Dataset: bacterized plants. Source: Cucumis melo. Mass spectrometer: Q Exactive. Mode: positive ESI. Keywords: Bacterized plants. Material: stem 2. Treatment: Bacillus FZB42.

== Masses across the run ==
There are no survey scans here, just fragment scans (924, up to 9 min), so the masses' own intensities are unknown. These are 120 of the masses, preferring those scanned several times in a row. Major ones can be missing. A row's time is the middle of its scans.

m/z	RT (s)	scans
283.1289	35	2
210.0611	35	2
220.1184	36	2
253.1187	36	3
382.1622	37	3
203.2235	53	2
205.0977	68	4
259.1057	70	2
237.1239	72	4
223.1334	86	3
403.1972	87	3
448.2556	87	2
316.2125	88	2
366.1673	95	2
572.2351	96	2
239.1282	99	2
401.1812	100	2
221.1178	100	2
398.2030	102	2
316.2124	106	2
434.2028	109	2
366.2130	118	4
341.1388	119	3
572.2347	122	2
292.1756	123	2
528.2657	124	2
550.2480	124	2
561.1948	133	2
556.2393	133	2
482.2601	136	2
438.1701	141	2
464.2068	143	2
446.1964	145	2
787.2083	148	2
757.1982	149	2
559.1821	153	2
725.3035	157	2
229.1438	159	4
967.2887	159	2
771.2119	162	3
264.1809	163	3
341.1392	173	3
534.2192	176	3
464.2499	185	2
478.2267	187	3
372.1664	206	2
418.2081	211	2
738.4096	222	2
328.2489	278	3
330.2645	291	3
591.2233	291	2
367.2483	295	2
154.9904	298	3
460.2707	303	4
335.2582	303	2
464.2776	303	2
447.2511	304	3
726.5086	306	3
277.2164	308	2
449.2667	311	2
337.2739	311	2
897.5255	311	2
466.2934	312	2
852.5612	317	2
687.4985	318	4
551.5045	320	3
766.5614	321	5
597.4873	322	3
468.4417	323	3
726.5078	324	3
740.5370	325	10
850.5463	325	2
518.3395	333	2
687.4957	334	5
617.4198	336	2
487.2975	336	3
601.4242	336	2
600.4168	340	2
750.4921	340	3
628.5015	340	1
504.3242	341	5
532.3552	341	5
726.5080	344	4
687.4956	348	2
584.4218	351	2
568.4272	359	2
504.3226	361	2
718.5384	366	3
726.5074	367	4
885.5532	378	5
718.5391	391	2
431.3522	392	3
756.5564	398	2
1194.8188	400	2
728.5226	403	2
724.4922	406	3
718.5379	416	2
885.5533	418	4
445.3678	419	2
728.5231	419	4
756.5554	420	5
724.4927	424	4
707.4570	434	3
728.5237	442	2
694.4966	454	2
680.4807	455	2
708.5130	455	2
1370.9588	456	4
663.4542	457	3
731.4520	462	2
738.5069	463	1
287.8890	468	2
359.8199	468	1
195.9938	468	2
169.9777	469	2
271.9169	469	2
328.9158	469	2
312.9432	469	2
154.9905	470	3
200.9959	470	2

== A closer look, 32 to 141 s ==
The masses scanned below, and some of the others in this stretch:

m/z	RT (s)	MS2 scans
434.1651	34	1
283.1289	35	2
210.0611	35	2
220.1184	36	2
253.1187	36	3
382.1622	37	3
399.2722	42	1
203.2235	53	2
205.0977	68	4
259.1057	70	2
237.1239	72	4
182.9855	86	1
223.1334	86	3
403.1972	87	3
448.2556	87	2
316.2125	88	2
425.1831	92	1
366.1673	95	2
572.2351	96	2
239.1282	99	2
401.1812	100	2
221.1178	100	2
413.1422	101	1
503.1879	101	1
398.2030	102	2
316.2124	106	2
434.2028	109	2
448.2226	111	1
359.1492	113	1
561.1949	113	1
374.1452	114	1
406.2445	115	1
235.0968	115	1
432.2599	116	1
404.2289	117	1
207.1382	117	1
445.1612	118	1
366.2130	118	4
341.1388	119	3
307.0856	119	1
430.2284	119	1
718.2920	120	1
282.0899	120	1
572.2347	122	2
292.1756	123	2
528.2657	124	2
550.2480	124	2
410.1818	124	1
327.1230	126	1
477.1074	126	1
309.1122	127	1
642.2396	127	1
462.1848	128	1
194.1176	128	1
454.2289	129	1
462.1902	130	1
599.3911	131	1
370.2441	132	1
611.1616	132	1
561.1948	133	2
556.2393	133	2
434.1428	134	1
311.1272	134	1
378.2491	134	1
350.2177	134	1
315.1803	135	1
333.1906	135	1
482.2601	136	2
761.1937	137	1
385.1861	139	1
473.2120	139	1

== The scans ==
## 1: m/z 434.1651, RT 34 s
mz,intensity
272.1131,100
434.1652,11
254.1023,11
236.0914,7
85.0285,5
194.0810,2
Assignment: Best ion formula, uncertain: C18H28NO11+. Confidence 0.90.
Peak assignments: 434.1652 C18H28NO11+ (precursor) | 272.1131 C12H18NO6+ | 254.1023 C12H16NO5+ | 236.0914 C12H14NO4+ | 85.0285 C4H5O2+

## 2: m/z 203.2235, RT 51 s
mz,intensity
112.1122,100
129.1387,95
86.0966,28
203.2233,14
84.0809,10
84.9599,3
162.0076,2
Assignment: C10H26N4, seen as [M+H]+; assigned to Spermine, NCCCNCCCCNCCCN. Confidence 0.92. Class: Organonitrogen compounds.
Structure candidates for C10H26N4 [M+H]+, most likely first: Spermine, NCCCNCCCCNCCCN 92% | other 8%
Peak assignments: 203.2233 C10H27N4+ (precursor) | 129.1387 C7H17N2+ (loss of C3H10N2) | 86.0966 C5H12N+ | 84.0809 C5H10N+

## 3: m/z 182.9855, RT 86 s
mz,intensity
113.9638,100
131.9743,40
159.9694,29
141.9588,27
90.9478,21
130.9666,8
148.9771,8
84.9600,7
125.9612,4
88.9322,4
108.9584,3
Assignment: Reads as inorganic or metal-containing ion. Confidence 0.80.

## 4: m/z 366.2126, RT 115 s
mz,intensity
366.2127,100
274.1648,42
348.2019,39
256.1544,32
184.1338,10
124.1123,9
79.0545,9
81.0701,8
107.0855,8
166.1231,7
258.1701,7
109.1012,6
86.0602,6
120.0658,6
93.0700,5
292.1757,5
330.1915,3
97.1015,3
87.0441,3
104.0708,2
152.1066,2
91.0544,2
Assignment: The ion is C16H32NO8+. Confidence 0.98.
Peak assignments: 366.2127 C16H32NO8+ (precursor) | 348.2019 C16H30NO7+ (loss of H2O) | 330.1915 C16H28NO6+ (loss of 2 H2O) | 292.1757 C13H26NO6+ (loss of C3H6O2) | 274.1648 C13H24NO5+ (loss of C3H8O3) | 258.1701 C13H24NO4+ | 256.1544 C13H22NO4+ | 184.1338 C10H18NO2+ | 166.1231 C10H16NO+ | 152.1066 C9H14NO+ | 124.1123 C8H14N+ | 120.0658 C4H10NO3+ | 109.1012 C8H13+ | 107.0855 C8H11+ | 104.0708 C4H10NO2+ | 97.1015 C7H13+ | 93.0700 C7H9+ | 91.0544 C7H7+ | 87.0441 C4H7O2+ | 86.0602 C4H8NO+ | 81.0701 C6H9+ | 79.0545 C6H7+

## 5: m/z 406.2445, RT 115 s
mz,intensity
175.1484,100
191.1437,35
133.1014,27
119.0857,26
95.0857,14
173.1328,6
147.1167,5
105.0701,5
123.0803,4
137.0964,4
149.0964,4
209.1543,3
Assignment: C19H36NO8+; most likely C19H32O8 as [M+NH4]+. No structure assigned. Confidence 0.96.
Peak assignments: 191.1437 C13H19O+ | 175.1484 C13H19+ | 173.1328 C13H17+ | 147.1167 C11H15+ | 133.1014 C10H13+ | 123.0803 C8H11O+ | 119.0857 C9H11+ | 105.0701 C8H9+ | 95.0857 C7H11+

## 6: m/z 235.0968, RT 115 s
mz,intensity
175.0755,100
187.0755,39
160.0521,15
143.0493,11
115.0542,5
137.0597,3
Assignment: The ion is C13H15O4+. Confidence 1.00.
Peak assignments: 187.0755 C12H11O2+ (loss of CH4O2) | 175.0755 C11H11O2+ (loss of C2H4O2) | 160.0521 C10H8O2+• | 143.0493 C10H7O+ (loss of C3H8O3) | 115.0542 C9H7+

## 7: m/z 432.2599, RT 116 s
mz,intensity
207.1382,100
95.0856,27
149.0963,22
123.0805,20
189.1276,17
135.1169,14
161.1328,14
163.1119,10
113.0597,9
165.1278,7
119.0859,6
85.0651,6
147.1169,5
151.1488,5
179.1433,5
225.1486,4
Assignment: C21H38NO8+; most likely C21H34O8 as [M+NH4]+. No structure assigned. Confidence 0.95.
Peak assignments: 225.1486 C13H21O3+ | 207.1382 C13H19O2+ | 189.1276 C13H17O+ | 179.1433 C12H19O+ | 165.1278 C11H17O+ | 163.1119 C11H15O+ | 161.1328 C12H17+ | 151.1488 C11H19+ | 149.0963 C10H13O+ | 147.1169 C11H15+ | 135.1169 C10H15+ | 123.0805 C8H11O+ | 119.0859 C9H11+ | 113.0597 C6H9O2+ | 95.0856 C7H11+ | 85.0651 C5H9O+

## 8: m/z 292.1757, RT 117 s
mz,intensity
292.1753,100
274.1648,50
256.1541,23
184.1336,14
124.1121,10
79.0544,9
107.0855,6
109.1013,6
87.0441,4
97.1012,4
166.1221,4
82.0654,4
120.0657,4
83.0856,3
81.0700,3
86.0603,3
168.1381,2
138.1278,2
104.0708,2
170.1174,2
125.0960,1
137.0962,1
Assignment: The ion is C13H26NO6+. Confidence 0.99.
Structure candidates for C13H25NO6 [M+H]+, most likely first: O=C(O)CCCCCCCC(=O)NC(CO)(CO)CO (in silico) 7% | O=C(O)CCCCCCCC(=O)NCC(O)C(O)CO (in silico) 3% | other 90%
Peak assignments: 292.1753 C13H26NO6+ (precursor) | 274.1648 C13H24NO5+ (loss of H2O) | 256.1541 C13H22NO4+ (loss of 2 H2O) | 184.1336 C10H18NO2+ | 168.1381 C10H18NO+ | 166.1221 C10H16NO+ | 124.1121 C8H14N+ | 120.0657 C4H10NO3+ | 109.1013 C8H13+ | 107.0855 C8H11+ | 97.1012 C7H13+ | 87.0441 C4H7O2+ | 86.0603 C4H8NO+ | 83.0856 C6H11+ | 82.0654 C5H8N+ | 81.0700 C6H9+ | 79.0544 C6H7+

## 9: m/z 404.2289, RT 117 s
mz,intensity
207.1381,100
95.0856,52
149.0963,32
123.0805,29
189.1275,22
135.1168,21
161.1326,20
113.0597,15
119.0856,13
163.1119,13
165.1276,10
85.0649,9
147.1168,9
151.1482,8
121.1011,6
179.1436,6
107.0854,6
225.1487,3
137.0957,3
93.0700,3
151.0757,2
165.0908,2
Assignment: C19H34NO8+; most likely C19H30O8 as [M+NH4]+. No structure assigned. Confidence 0.98.
Peak assignments: 207.1381 C13H19O2+ | 189.1275 C13H17O+ | 179.1436 C12H19O+ | 165.1276 C11H17O+ | 163.1119 C11H15O+ | 161.1326 C12H17+ | 151.1482 C11H19+ | 149.0963 C10H13O+ | 147.1168 C11H15+ | 135.1168 C10H15+ | 123.0805 C8H11O+ | 121.1011 C9H13+ | 119.0856 C9H11+ | 113.0597 C6H9O2+ | 107.0854 C8H11+ | 95.0856 C7H11+ | 85.0649 C5H9O+

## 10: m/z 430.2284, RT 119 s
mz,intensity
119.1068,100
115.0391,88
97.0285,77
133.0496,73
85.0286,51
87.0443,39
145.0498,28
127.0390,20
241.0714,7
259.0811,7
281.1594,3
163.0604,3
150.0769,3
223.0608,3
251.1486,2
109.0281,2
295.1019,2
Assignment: The ion is C17H36NO11+. Confidence 1.00. Class: Fatty Acyls.
Peak assignments: 145.0498 C6H9O4+ | 133.0496 C5H9O4+ | 127.0390 C6H7O3+ | 119.1068 C6H15O2+ | 115.0391 C5H7O3+ | 97.0285 C5H5O2+ | 87.0443 C4H7O2+ | 85.0286 C4H5O2+

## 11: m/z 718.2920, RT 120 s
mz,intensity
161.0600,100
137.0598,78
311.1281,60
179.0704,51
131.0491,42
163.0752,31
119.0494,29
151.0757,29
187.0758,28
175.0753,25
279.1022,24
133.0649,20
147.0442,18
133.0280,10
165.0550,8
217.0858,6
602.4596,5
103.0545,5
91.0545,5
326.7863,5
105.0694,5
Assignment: C32H48NO17+; most likely C32H44O17 as [M+NH4]+. No structure assigned. Confidence 0.98.
Structure candidates for C32H44O17 [M+NH4]+, most likely first: COc1cc(C=CCOC2OC(CO)C(O)C(O)C2O)ccc1OC(CO)C(O)c1ccc(OC2OC(CO)C(O)C(O)C2O)c(OC)c1 14% | COc1cc(C=CCO)ccc1OC(CO)C(OC1OC(CO)C(O)C(O)C1O)c1ccc(OC2OC(CO)C(O)C(O)C2O)c(OC)c1 (in silico) 3% | other 83%
Peak assignments: 311.1281 C19H19O4+ | 279.1022 C18H15O3+ | 217.0858 C13H13O3+ | 187.0758 C12H11O2+ | 179.0704 C10H11O3+ | 175.0753 C11H11O2+ | 165.0550 C9H9O3+ | 163.0752 C10H11O2+ | 161.0600 C10H9O2+ | 151.0757 C9H11O2+ | 147.0442 C9H7O2+ | 137.0598 C8H9O2+ | 133.0649 C9H9O+ | 133.0280 C8H5O2+ | 131.0491 C9H7O+ | 119.0494 C8H7O+ | 105.0694 C8H9+ | 103.0545 C8H7+ | 91.0545 C7H7+

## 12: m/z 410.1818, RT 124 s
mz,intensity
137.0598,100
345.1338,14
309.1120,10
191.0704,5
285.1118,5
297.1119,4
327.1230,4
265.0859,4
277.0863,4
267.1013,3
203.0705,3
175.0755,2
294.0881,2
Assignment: C20H28NO8+; most likely C20H24O8 as [M+NH4]+. No structure assigned. Confidence 0.95.
Structure candidates for C20H24O8 [M+NH4]+, most likely first: Massoniresinol, COc1cc(CC2(O)COC(c3ccc(O)c(OC)c3)C2(O)CO)ccc1O 9% | COc1cc(C2Oc3c(OC)cc(C(O)C(O)CO)cc3C2CO)ccc1O 6% | other 85%
Peak assignments: 345.1338 C19H21O6+ | 327.1230 C19H19O5+ | 309.1120 C19H17O4+ | 297.1119 C18H17O4+ | 285.1118 C17H17O4+ | 265.0859 C17H13O3+ | 191.0704 C11H11O3+ | 137.0598 C8H9O2+

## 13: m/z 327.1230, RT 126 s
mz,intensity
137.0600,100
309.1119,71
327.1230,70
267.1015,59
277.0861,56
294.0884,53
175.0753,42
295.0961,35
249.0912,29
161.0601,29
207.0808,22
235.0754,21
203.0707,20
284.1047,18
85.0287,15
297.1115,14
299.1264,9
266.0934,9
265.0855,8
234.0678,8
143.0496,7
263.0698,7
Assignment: The ion is C19H19O5+. Confidence 1.00.
Peak assignments: 327.1230 C19H19O5+ (precursor) | 309.1119 C19H17O4+ (loss of H2O) | 297.1115 C18H17O4+ (loss of CH2O) | 295.0961 C18H15O4+ (loss of CH4O) | 294.0884 C18H14O4+• | 284.1047 C17H16O4+• | 277.0861 C18H13O3+ | 267.1015 C17H15O3+ (loss of C2H4O2) | 265.0855 C17H13O3+ (loss of C2H6O2) | 263.0698 C17H11O3+ | 249.0912 C17H13O2+ (loss of C2H6O3) | 235.0754 C16H11O2+ (loss of C3H8O3) | 207.0808 C15H11O+ | 203.0707 C12H11O3+ | 175.0753 C11H11O2+ | 161.0601 C10H9O2+ | 143.0496 C10H7O+ | 137.0600 C8H9O2+ | 85.0287 C4H5O2+

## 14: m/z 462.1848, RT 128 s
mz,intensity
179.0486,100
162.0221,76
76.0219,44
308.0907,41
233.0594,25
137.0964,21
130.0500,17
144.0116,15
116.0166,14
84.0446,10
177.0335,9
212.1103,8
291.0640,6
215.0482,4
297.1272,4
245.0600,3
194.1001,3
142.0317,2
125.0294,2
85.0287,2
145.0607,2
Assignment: Tentative formulas, best first: C26H28N3O3S+, score 0.56. Top candidate: [M+H]+ of C26H27N3O3S. Under C26H28N3O3S+: assigned ions: 233.0594 C16H9O2+, 212.1103 C11H18NOS+, 162.0221 C5H8NO3S+, 144.0116 C5H6NO2S+, 137.0964 C9H13O+, 130.0500 C5H8NO3+, 116.0166 C4H6NOS+, 84.0446 C4H6NO+, 76.0219 C2H6NS+.

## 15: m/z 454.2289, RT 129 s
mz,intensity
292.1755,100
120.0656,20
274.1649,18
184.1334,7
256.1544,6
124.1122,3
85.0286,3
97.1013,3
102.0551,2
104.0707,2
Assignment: The ion is C19H36NO11+. Confidence 0.93. Class: Fatty Acyls.
Peak assignments: 292.1755 C13H26NO6+ | 274.1649 C13H24NO5+ | 256.1544 C13H22NO4+ | 184.1334 C10H18NO2+ | 120.0656 C4H10NO3+

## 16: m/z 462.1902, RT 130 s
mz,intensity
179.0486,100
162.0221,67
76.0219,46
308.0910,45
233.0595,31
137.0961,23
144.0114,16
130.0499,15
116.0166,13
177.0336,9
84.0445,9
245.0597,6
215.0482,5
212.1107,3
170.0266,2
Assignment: C19H32N3O8S+; most likely C19H31N3O8S as [M+H]+. No structure assigned. Confidence 0.94. Class: Carboxylic acids and derivatives.
Peak assignments: 308.0910 C10H18N3O6S+ | 215.0482 C8H11N2O3S+ | 162.0221 C5H8NO3S+ | 144.0114 C5H6NO2S+ | 137.0961 C9H13O+ | 130.0499 C5H8NO3+ | 116.0166 C4H6NOS+ | 84.0445 C4H6NO+ | 76.0219 C2H6NS+

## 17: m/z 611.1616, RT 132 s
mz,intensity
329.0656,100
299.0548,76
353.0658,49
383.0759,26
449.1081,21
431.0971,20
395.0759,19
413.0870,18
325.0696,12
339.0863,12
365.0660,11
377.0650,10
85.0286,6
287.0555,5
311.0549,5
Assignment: The ion is C27H31O16+. Confidence 1.00. Class: Flavonoids.
Peak assignments: 449.1081 C21H21O11+ | 431.0971 C21H19O10+ | 413.0870 C21H17O9+ | 383.0759 C20H15O8+ | 353.0658 C19H13O7+ | 339.0863 C19H15O6+ | 329.0656 C17H13O7+ | 311.0549 C17H11O6+ | 299.0548 C16H11O6+ | 287.0555 C15H11O6+ | 85.0286 C4H5O2+

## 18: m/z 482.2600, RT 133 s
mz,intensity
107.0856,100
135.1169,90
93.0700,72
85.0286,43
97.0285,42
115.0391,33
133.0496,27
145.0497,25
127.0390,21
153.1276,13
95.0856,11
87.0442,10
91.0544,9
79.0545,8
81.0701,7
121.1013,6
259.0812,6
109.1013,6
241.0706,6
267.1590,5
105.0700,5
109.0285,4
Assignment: C21H40NO11+; most likely C21H36O11 as [M+NH4]+. No structure assigned. Confidence 0.99. Class: Prenol lipids.
Peak assignments: 259.0812 C11H15O7+ | 241.0706 C11H13O6+ | 153.1276 C10H17O+ | 145.0497 C6H9O4+ | 135.1169 C10H15+ | 133.0496 C5H9O4+ | 127.0390 C6H7O3+ | 121.1013 C9H13+ | 115.0391 C5H7O3+ | 109.1013 C8H13+ | 109.0285 C6H5O2+ | 107.0856 C8H11+ | 105.0700 C8H9+ | 97.0285 C5H5O2+ | 95.0856 C7H11+ | 93.0700 C7H9+ | 91.0544 C7H7+ | 87.0442 C4H7O2+ | 85.0286 C4H5O2+ | 81.0701 C6H9+ | 79.0545 C6H7+

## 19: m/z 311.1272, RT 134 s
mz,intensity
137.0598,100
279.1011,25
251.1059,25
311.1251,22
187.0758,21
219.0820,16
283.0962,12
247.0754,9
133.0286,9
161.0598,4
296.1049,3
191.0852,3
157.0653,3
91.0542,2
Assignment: The ion is C19H19O4+. Confidence 0.99.
Structure candidates for C19H20O5 [M+H-H2O]+, most likely first: COc1cc(C2COc3c(OC)cc(C=CCO)cc32)ccc1O 8% | COc1cc(C2Oc3ccc(C=CCO)cc3C2OC)ccc1O 3% | other 89%
Peak assignments: 311.1251 C19H19O4+ (precursor) | 283.0962 C17H15O4+ (loss of C2H4) | 279.1011 C18H15O3+ (loss of CH4O) | 247.0754 C17H11O2+ | 187.0758 C12H11O2+ | 137.0598 C8H9O2+ | 133.0286 C8H5O2+

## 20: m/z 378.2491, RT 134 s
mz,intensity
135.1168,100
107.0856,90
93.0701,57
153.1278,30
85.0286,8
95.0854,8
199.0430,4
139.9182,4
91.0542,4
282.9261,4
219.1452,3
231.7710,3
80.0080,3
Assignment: C18H36NO7+; most likely C18H32O7 as [M+NH4]+. No structure assigned. Confidence 0.97.
Peak assignments: 153.1278 C10H17O+ | 135.1168 C10H15+ | 107.0856 C8H11+ | 95.0854 C7H11+ | 93.0701 C7H9+ | 85.0286 C4H5O2+

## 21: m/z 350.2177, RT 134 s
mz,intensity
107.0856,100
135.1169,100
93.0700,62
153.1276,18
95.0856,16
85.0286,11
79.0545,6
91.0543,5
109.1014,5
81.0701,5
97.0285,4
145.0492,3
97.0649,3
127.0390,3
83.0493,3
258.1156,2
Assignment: C16H32NO7+; most likely C16H28O7 as [M+NH4]+. No structure assigned. Confidence 0.99. Class: Prenol lipids.
Structure candidates for C16H28O7 [M+NH4]+, most likely first: CC(C)C1(OC2OC(CO)C(O)C(O)C2O)CC=C(CO)CC1 5% | CC(C)=CCC(O)C(C)=CCOC1OC(CO)C(O)C(O)C1O 5% | other 90%
Peak assignments: 153.1276 C10H17O+ | 135.1169 C10H15+ | 109.1014 C8H13+ | 107.0856 C8H11+ | 95.0856 C7H11+ | 93.0700 C7H9+ | 91.0543 C7H7+ | 85.0286 C4H5O2+ | 81.0701 C6H9+ | 79.0545 C6H7+

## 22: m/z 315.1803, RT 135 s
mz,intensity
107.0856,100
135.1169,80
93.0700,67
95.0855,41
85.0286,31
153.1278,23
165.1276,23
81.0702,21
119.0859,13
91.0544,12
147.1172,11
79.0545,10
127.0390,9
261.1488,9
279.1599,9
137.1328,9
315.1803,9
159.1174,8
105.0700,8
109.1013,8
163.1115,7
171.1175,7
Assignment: Appears at about the same time as scan 21, and the two masses fit one molecule, C16H28O7, as [M+NH4]+ there and [M+H-H2O]+ here. The ion is then C16H27O6+.
Peak assignments: 315.1803 C16H27O6+ (precursor) | 279.1599 C16H23O4+ (loss of 2 H2O) | 261.1488 C16H21O3+ (loss of 3 H2O) | 171.1175 C13H15+ | 165.1276 C11H17O+ | 163.1115 C11H15O+ | 159.1174 C12H15+ | 153.1278 C10H17O+ | 147.1172 C11H15+ | 137.1328 C10H17+ | 135.1169 C10H15+ | 127.0390 C6H7O3+ | 119.0859 C9H11+ | 109.1013 C8H13+ | 107.0856 C8H11+ | 105.0700 C8H9+ | 95.0855 C7H11+ | 93.0700 C7H9+ | 91.0544 C7H7+ | 85.0286 C4H5O2+ | 81.0702 C6H9+ | 79.0545 C6H7+

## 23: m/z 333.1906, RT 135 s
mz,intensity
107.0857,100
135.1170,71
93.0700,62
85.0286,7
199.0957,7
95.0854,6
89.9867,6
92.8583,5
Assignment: Comes out with scan 21, and together they fit one molecule, C16H28O7, as [M+NH4]+ there and [M+H]+ here. The ion is then C16H29O7+.
Peak assignments: 199.0957 C10H15O4+ | 135.1170 C10H15+ | 107.0857 C8H11+ | 95.0854 C7H11+ | 93.0700 C7H9+ | 85.0286 C4H5O2+

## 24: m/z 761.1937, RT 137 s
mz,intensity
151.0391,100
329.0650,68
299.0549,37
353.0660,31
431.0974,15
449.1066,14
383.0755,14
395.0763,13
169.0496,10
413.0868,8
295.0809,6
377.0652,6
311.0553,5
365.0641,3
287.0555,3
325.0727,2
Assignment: C35H37O19+; most likely C35H36O19 as [M+H]+. No structure assigned. Confidence 1.00. Class: Flavonoids.
Structure candidates for C35H36O19 [M+H]+, most likely first: COc1cc(C(=O)OCC2OC(OC3C(c4c(O)cc5oc(-c6ccc(O)c(O)c6)cc(=O)c5c4O)OC(CO)C(O)C3O)C(O)C(O)C2O)ccc1O (in silico) 16% | COc1cc(C(=O)OCC2OC(Oc3cc4oc(-c5ccc(O)c(O)c5)cc(=O)c4c(O)c3C3OC(CO)C(O)C(O)C3O)C(O)C(O)C2O)ccc1O (in silico) 6% | other 78%
Peak assignments: 431.0974 C21H19O10+ | 413.0868 C21H17O9+ | 395.0763 C21H15O8+ | 383.0755 C20H15O8+ | 377.0652 C21H13O7+ | 353.0660 C19H13O7+ | 329.0650 C17H13O7+ | 311.0553 C17H11O6+ | 299.0549 C16H11O6+ | 295.0809 C14H15O7+ | 169.0496 C8H9O4+ | 151.0391 C8H7O3+

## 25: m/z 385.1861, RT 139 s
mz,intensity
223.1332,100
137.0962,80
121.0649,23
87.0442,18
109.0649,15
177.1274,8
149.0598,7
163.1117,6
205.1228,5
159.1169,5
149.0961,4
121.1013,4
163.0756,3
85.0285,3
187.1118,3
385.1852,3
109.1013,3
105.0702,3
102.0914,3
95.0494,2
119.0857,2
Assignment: C19H29O8+; most likely C19H28O8 as [M+H]+. No structure assigned. Confidence 0.98.
Structure candidates for C19H28O8 [M+H]+, most likely first: CC1=CC(=O)CC(C)(C)C1C=CC(=O)COC1OC(CO)C(O)C(O)C1O (in silico) 10% | Excoecarioside B, CC1C=CC2(O1)C(COC1OC(CO)C(O)C(O)C1O)=CC(=O)CC2(C)C 7% | other 83%
Peak assignments: 385.1852 C19H29O8+ (precursor) | 223.1332 C13H19O3+ | 205.1228 C13H17O2+ | 177.1274 C12H17O+ | 163.1117 C11H15O+ | 159.1169 C12H15+ | 149.0961 C10H13O+ | 149.0598 C9H9O2+ | 137.0962 C9H13O+ | 121.0649 C8H9O+ | 109.0649 C7H9O+ | 87.0442 C4H7O2+

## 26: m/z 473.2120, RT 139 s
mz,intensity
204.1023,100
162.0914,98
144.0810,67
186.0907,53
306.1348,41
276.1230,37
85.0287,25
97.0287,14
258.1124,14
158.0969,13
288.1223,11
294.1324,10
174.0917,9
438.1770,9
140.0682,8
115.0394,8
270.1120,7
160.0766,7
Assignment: C21H33N2O10+; most likely C21H29NO10 as [M+NH4]+. No structure assigned. Confidence 0.97.
Peak assignments: 438.1770 C21H28NO9+ (loss of H2O + NH3) | 306.1348 C16H20NO5+ | 276.1230 C15H18NO4+ | 258.1124 C15H16NO3+ | 204.1023 C12H14NO2+ | 186.0907 C12H12NO+ | 174.0917 C11H12NO+ | 162.0914 C10H12NO+ | 160.0766 C10H10NO+ | 158.0969 C11H12N+ | 144.0810 C10H10N+ | 115.0394 C5H7O3+ | 97.0287 C5H5O2+ | 85.0287 C4H5O2+

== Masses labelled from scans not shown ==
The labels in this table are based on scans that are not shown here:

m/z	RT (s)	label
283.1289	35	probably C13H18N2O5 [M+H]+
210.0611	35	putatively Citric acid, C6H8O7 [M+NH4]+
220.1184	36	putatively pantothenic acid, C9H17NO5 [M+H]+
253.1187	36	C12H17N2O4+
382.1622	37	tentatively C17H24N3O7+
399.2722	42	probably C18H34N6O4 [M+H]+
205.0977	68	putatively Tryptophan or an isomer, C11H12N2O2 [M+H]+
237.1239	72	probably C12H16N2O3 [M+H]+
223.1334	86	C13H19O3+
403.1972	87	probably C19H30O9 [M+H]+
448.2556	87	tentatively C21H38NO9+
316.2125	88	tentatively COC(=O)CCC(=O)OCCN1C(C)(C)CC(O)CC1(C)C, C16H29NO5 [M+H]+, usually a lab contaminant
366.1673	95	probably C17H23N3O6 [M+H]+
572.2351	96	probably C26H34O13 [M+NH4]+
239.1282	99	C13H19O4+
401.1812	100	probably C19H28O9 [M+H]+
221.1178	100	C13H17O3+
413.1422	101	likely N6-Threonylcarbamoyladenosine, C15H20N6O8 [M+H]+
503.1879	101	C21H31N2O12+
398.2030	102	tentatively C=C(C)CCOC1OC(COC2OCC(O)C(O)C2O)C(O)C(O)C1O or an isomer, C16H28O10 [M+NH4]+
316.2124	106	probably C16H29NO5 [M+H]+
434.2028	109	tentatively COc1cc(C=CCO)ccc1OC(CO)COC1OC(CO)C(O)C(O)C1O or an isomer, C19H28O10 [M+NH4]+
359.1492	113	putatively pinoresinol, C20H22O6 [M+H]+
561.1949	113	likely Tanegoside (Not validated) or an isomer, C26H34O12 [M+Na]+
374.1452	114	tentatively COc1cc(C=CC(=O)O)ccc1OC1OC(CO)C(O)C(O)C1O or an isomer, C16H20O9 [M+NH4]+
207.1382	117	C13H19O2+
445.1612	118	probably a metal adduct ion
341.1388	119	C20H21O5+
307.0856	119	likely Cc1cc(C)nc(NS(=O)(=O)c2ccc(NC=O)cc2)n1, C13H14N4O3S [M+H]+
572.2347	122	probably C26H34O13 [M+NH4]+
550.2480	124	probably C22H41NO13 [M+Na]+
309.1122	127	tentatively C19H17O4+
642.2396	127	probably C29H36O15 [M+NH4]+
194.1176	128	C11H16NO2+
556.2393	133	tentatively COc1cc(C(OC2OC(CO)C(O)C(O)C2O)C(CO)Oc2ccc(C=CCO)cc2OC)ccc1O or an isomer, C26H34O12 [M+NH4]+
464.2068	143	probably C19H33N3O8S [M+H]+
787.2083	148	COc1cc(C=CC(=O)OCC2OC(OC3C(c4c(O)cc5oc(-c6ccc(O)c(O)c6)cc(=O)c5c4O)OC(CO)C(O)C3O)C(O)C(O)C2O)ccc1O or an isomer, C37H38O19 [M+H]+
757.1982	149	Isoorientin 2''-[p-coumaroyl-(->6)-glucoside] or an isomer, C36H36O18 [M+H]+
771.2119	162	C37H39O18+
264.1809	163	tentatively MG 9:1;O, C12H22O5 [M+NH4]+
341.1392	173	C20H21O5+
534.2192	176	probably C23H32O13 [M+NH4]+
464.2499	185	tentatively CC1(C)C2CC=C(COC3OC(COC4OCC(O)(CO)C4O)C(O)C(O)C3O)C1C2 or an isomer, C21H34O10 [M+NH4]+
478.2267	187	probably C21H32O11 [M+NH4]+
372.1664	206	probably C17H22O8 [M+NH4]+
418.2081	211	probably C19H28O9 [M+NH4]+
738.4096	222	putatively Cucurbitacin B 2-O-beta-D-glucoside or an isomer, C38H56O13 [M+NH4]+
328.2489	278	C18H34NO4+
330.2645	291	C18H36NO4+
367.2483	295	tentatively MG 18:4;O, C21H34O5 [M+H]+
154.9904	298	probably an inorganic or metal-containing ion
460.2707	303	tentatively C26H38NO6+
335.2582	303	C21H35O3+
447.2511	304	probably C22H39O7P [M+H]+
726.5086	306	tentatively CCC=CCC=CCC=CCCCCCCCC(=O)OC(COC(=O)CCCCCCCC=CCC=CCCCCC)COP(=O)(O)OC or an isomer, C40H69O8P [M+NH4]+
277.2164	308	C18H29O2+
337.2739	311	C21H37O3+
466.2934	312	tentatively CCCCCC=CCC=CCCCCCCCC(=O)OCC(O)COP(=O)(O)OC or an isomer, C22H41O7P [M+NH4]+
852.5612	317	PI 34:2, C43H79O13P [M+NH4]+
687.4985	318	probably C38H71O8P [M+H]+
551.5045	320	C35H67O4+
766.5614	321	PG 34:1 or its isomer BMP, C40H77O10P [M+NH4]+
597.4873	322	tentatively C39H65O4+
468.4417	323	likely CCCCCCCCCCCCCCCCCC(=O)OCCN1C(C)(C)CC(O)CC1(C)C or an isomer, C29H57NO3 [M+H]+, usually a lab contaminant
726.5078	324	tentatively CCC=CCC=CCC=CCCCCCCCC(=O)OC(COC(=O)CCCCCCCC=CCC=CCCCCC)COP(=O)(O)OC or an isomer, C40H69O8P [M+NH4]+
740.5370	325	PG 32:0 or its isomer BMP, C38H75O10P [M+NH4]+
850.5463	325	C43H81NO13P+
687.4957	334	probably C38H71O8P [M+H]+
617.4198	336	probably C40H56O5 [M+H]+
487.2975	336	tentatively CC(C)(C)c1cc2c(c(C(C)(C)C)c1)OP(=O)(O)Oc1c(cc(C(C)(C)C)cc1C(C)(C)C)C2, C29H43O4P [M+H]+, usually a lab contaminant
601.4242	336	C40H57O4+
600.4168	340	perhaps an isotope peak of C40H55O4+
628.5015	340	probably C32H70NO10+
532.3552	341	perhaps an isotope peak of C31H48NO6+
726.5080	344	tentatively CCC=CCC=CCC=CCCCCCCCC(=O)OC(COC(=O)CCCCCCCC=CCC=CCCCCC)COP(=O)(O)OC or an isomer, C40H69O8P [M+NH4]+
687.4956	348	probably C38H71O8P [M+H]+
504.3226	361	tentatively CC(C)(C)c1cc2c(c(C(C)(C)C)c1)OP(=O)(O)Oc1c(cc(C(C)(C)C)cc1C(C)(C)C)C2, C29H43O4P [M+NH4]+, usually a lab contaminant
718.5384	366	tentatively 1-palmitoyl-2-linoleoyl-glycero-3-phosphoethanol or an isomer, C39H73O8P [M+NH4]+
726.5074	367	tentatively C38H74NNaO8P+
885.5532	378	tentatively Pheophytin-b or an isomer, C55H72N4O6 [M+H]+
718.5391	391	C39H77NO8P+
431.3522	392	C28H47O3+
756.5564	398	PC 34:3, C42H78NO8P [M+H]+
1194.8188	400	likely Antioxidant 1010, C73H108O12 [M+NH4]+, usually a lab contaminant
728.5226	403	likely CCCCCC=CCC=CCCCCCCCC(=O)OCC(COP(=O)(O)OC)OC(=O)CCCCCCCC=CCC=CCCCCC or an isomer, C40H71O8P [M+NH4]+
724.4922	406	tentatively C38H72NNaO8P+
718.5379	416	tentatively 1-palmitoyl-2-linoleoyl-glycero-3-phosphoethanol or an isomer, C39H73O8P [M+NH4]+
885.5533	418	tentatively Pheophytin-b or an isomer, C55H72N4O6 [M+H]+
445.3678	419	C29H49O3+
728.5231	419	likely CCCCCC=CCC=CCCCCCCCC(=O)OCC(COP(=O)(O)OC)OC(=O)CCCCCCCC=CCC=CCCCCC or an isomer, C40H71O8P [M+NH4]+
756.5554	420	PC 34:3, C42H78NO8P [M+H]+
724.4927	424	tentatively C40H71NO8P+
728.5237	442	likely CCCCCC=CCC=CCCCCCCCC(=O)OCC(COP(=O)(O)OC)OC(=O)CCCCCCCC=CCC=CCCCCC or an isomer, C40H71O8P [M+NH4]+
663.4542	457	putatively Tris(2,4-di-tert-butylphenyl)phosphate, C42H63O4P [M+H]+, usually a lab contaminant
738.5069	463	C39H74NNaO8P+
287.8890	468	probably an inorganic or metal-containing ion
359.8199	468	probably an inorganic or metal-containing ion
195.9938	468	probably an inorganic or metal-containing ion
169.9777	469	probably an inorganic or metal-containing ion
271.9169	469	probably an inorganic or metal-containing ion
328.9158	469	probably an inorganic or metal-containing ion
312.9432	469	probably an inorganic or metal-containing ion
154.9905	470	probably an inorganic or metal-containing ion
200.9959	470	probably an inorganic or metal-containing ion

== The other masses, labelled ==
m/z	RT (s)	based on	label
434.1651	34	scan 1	tentatively C18H28NO11+
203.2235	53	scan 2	Spermine, C10H26N4 [M+H]+
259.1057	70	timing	probably [M+Na]+ of the molecule that gives 237.1239 (C12H16N2O3)
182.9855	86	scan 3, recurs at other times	probably an inorganic or metal-containing ion (perhaps background, or a peak's tail)
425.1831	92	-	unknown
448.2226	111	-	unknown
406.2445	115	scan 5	probably C19H32O8 [M+NH4]+
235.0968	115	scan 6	C13H15O4+
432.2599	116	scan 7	probably C21H34O8 [M+NH4]+
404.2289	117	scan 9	probably C19H30O8 [M+NH4]+
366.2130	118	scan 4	C16H32NO8+
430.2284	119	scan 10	C17H36NO11+
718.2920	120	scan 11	probably C32H44O17 [M+NH4]+
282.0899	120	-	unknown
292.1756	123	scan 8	C13H26NO6+
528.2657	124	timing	probably [M+H]+ of the molecule that gives 550.2480 (C22H41NO13)
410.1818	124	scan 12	probably C20H24O8 [M+NH4]+
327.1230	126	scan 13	C19H19O5+
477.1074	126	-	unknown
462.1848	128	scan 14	unknown
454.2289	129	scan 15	C19H36NO11+
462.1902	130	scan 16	probably C19H31N3O8S [M+H]+
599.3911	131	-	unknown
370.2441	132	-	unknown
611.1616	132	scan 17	C27H31O16+
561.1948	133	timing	probably [M+Na]+ of the molecule that gives 556.2393 (C26H34O12)
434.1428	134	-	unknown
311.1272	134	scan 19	C19H19O4+
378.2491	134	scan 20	probably C18H32O7 [M+NH4]+
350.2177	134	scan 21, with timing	probably [M+NH4]+ of the molecule that gives 333.1906 (C16H28O7)
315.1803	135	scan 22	C16H27O6+
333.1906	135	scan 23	probably C16H28O7 [M+H]+
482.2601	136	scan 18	probably C21H36O11 [M+NH4]+
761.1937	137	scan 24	probably C35H36O19 [M+H]+
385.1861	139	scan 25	probably C19H28O8 [M+H]+
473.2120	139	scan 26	probably C21H29NO10 [M+NH4]+
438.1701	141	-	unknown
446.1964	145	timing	probably [M+H-H2O]+ of the molecule that gives 464.2068 (C19H33N3O8S)
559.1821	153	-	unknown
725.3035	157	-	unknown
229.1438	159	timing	probably [M+H-H2O]+ of the molecule that gives 264.1809 (tentatively MG 9:1;O)
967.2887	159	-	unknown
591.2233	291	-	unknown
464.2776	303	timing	probably [M+NH4]+ of the molecule that gives 447.2511 (C22H39O7P)
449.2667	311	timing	probably [M+H]+ of the molecule that gives 466.2934 (tentatively CCCCCC=CCC=CCCCCCCCC(=O)OCC(O)COP(=O)(O)OC or an isomer)
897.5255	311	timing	probably [2M+H]+ of the molecule that gives 466.2934 (tentatively CCCCCC=CCC=CCCCCCCCC(=O)OCC(O)COP(=O)(O)OC or an isomer)
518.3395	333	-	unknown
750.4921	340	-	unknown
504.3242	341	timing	probably [M+NH4]+ of the molecule that gives 487.2975 (C29H43O4P), usually a lab contaminant
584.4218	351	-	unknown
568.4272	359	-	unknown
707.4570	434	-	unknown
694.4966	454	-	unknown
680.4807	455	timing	probably [M+NH4]+ of the molecule that gives 663.4542 (putatively Tris(2,4-di-tert-butylphenyl)phosphate), usually a lab contaminant
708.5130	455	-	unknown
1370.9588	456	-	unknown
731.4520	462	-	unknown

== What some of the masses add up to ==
- At 72 s, 2 masses probably come from one molecule, C12H16N2O3: 237.1239 [M+H]+ and 259.1057 [M+Na]+.
- At 124 s, 2 masses probably come from one molecule, C22H41NO13: 550.2480 [M+Na]+ and 528.2657 [M+H]+.
- At 133 s, 2 masses probably come from one molecule, tentatively COc1cc(C(OC2OC(CO)C(O)C(O)C2O)C(CO)Oc2ccc(C=CCO)cc2OC)ccc1O or an isomer (C26H34O12): 556.2393 [M+NH4]+ and 561.1948 [M+Na]+.
- At 135 s, 2 masses probably come from one molecule, C16H28O7: 333.1906 [M+H]+ and 350.2177 [M+NH4]+.
- At 143 s, 2 masses probably come from one molecule, C19H33N3O8S: 464.2068 [M+H]+ and 446.1964 [M+H-H2O]+.
- At 163 s, 2 masses probably come from one molecule, tentatively MG 9:1;O (C12H22O5): 264.1809 [M+NH4]+ and 229.1438 [M+H-H2O]+.
- At 304 s, 2 masses probably come from one molecule, C22H39O7P: 447.2511 [M+H]+ and 464.2776 [M+NH4]+.
- At 312 s, 3 masses probably come from one molecule, tentatively CCCCCC=CCC=CCCCCCCCC(=O)OCC(O)COP(=O)(O)OC or an isomer (C22H41O7P): 466.2934 [M+NH4]+, 449.2667 [M+H]+ and 897.5255 [2M+H]+.
- At 336 s, 2 masses probably come from one molecule, tentatively CC(C)(C)c1cc2c(c(C(C)(C)C)c1)OP(=O)(O)Oc1c(cc(C(C)(C)C)cc1C(C)(C)C)C2 (C29H43O4P), usually a lab contaminant: 487.2975 [M+H]+ and 504.3242 [M+NH4]+.
- At 457 s, 2 masses probably come from one molecule, putatively Tris(2,4-di-tert-butylphenyl)phosphate (C42H63O4P), usually a lab contaminant: 663.4542 [M+H]+ and 680.4807 [M+NH4]+.